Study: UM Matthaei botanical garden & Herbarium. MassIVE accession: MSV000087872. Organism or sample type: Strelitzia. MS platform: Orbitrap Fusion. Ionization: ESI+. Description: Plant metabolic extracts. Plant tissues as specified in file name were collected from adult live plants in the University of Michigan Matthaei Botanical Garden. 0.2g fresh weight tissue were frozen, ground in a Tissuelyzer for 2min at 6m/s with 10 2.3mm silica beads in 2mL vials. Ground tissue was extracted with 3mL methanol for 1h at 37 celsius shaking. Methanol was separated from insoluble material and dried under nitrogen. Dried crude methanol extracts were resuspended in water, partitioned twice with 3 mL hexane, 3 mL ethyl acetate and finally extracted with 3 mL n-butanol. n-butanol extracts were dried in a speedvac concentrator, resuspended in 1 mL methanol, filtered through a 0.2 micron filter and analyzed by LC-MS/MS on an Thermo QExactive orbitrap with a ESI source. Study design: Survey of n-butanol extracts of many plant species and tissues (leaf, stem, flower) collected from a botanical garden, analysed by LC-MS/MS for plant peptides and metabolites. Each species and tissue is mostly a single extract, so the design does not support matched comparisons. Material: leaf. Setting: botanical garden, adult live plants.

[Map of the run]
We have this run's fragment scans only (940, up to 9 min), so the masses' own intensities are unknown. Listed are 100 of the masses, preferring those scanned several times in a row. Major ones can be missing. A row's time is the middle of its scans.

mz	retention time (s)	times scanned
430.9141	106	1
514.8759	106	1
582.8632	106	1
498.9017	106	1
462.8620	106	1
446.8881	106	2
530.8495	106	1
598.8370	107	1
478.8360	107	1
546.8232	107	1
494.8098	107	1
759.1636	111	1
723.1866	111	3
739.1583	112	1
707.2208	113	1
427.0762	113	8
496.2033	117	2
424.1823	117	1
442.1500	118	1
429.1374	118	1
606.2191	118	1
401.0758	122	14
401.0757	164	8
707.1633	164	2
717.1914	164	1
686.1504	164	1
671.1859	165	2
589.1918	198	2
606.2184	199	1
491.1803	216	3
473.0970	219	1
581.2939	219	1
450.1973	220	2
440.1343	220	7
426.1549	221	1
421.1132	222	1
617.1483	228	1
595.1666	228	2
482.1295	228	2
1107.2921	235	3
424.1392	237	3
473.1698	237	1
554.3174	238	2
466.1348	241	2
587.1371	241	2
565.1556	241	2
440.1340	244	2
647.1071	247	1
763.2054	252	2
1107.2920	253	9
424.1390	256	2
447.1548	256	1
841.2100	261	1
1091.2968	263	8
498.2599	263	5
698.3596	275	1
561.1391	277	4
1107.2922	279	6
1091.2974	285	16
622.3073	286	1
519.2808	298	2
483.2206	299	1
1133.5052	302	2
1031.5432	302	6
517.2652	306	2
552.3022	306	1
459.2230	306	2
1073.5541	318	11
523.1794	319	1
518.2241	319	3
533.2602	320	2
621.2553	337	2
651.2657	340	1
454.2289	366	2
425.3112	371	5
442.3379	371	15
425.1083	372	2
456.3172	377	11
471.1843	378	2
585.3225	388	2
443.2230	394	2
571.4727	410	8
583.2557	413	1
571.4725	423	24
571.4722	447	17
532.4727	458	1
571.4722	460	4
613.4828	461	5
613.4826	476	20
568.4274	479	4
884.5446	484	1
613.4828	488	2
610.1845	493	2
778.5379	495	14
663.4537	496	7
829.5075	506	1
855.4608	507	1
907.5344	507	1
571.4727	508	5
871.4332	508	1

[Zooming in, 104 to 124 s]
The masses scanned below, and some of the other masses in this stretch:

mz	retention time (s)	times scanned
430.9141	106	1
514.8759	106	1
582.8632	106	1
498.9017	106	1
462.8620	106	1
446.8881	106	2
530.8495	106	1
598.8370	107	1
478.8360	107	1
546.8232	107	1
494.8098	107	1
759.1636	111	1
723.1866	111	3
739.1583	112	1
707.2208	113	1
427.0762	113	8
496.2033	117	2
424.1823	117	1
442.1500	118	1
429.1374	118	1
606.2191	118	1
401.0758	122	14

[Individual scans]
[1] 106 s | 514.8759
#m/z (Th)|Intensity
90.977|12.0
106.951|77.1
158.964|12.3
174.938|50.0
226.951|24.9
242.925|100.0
Likely inorganic or metal-containing ion. (p = 0.80)

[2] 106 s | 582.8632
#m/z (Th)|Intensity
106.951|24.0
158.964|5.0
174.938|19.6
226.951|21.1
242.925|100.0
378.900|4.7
Likely inorganic or metal-containing ion. (p = 0.80)

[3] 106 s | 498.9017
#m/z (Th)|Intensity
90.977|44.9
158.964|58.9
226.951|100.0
Likely salt cluster ion. (p = 0.96)

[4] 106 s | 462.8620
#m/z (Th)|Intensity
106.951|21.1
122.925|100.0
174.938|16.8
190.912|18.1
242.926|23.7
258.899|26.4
Likely inorganic or metal-containing ion. (p = 0.80)

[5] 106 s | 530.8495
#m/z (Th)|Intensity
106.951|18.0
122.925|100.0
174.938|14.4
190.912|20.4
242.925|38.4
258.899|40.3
Likely inorganic or metal-containing ion. (p = 0.80)

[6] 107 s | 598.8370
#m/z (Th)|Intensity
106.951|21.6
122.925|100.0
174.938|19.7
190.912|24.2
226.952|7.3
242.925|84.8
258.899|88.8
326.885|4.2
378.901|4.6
Likely inorganic or metal-containing ion. (p = 0.80)

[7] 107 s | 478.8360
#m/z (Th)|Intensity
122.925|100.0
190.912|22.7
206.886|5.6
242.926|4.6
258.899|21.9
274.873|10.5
Likely inorganic or metal-containing ion. (p = 0.80)

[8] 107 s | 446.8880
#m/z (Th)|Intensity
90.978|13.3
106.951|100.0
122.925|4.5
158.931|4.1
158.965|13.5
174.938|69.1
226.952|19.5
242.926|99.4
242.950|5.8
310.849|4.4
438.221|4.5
Likely inorganic or metal-containing ion. (p = 0.80)

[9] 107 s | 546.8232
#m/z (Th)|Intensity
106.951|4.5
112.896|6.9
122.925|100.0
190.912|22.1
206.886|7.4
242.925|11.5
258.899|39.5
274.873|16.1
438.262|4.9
Likely inorganic or metal-containing ion. (p = 0.80)

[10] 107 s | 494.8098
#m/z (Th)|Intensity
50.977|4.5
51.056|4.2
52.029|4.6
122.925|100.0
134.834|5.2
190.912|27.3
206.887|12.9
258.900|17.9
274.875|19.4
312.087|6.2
Likely inorganic or metal-containing ion. (p = 0.80)

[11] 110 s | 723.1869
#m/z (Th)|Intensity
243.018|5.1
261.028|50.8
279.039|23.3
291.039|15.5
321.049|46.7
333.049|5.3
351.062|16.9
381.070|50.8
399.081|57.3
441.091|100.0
Level 4: C23H38N4O20S | [M+H]+.

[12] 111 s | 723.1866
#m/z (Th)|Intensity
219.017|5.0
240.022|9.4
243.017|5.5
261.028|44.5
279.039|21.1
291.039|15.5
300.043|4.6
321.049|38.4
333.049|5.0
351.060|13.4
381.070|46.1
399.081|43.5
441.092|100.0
Ion C23H39N4O20S+; neutral C23H38N4O20S, RDBE 7; structure open.

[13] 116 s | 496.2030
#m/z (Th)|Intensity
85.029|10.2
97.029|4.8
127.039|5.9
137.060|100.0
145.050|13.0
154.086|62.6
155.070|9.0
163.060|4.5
Best ion formula, uncertain: C20H34NO13+. A better scan would help confirm this. (p = 0.79).
Assigned peaks:
m/z 85.029 C4H5O2+
m/z 97.029 C5H5O2+
m/z 127.039 C6H7O3+
m/z 137.060 C8H9O2+
m/z 145.050 C6H9O4+
m/z 154.086 C8H12NO2+
m/z 155.070 C8H11O3+
m/z 163.060 C6H11O5+

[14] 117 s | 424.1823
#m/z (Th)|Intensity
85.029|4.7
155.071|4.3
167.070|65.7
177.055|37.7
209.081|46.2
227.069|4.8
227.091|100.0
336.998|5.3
C17H30NO11+; most likely C17H26O11 as [M+NH4]+. No structure assigned. (p = 0.98).
Possible structures for C17H26O11 [M+NH4]+ (probability):
0.15 COc1cc(C(O)C(O)CO)cc(OC)c1OC1OC(CO)C(O)C(O)C1O
0.13 COc1cc(C(O)C(CO)OC2OC(CO)C(O)C(O)C2O)cc(OC)c1O
0.12 COc1cc(C(OC2OC(CO)C(O)C(O)C2O)C(O)CO)cc(OC)c1O
0.03 COc1cc(C(O)C(O)COC2OC(CO)C(O)C(O)C2O)cc(OC)c1O
0.57 other
Assigned peaks:
m/z 85.029 C4H5O2+
m/z 155.071 C8H11O3+
m/z 167.070 C9H11O3+
m/z 177.055 C10H9O3+
m/z 209.081 C11H13O4+
m/z 227.091 C11H15O5+

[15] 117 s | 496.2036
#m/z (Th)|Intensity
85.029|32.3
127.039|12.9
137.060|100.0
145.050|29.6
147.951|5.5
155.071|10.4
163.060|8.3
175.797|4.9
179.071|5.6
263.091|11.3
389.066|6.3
C20H34NO13+; most likely C20H30O13 as [M+NH4]+. No structure assigned. (p = 0.99). Likely class: Organooxygen compounds.
Assigned peaks:
m/z 85.029 C4H5O2+
m/z 127.039 C6H7O3+
m/z 137.060 C8H9O2+
m/z 145.050 C6H9O4+
m/z 155.071 C8H11O3+
m/z 163.060 C6H11O5+
m/z 179.071 C10H11O3+
m/z 263.091 C14H15O5+

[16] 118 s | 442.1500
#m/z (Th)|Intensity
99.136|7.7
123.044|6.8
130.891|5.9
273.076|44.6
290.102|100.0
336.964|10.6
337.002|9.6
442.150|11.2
Ion formula C23H24NO8+; adduct and structure open. A better scan would help confirm this. (p = 0.93).
Assigned peaks:
m/z 123.044 C7H7O2+
m/z 273.076 C15H13O5+
m/z 290.102 C15H16NO5+
m/z 442.150 precursor

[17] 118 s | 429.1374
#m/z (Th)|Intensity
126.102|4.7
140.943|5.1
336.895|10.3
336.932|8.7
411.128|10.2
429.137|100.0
Elutes with scan 14, and together they fit one molecule, C17H26O11, as [M+NH4]+ there and [M+Na]+ here. So this ion is probably C17H26NaO11+.

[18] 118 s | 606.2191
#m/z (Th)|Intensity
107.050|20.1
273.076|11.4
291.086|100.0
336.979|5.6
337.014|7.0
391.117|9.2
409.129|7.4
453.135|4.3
C29H36NO13+; most likely C29H32O13 as [M+NH4]+. No structure assigned. (p = 0.92).
Assigned peaks:
m/z 107.050 C7H7O+
m/z 273.076 C15H13O5+
m/z 291.086 C15H15O6+
m/z 409.129 C23H21O7+

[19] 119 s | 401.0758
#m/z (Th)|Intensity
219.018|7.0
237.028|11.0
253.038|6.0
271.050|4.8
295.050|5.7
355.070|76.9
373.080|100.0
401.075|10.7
Neutral losses: CO to 373.080, CH2O2 to 355.070.

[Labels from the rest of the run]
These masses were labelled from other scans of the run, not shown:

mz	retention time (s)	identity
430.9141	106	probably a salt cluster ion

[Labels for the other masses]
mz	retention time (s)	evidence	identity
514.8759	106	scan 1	probably an inorganic or metal-containing ion
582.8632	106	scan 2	probably an inorganic or metal-containing ion
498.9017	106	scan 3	probably a salt cluster ion
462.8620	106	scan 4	probably an inorganic or metal-containing ion
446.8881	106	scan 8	probably an inorganic or metal-containing ion
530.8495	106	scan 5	probably an inorganic or metal-containing ion
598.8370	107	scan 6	probably an inorganic or metal-containing ion
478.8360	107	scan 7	probably an inorganic or metal-containing ion
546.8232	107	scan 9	probably an inorganic or metal-containing ion
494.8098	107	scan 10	probably an inorganic or metal-containing ion
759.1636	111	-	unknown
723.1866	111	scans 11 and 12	probably C23H38N4O20S [M+H]+
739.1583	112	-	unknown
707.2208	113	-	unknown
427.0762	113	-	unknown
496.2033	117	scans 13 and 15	probably C20H30O13 [M+NH4]+
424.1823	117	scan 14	probably C17H26O11 [M+NH4]+
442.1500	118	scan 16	probably C23H24NO8+
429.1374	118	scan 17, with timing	probably [M+Na]+ of the molecule that gives 424.1823 (C17H26O11)
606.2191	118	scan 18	probably C29H32O13 [M+NH4]+
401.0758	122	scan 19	unknown

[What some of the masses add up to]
- At 117 s, 2 masses probably come from one molecule, C17H26O11: 424.1823 [M+NH4]+ and 429.1374 [M+Na]+.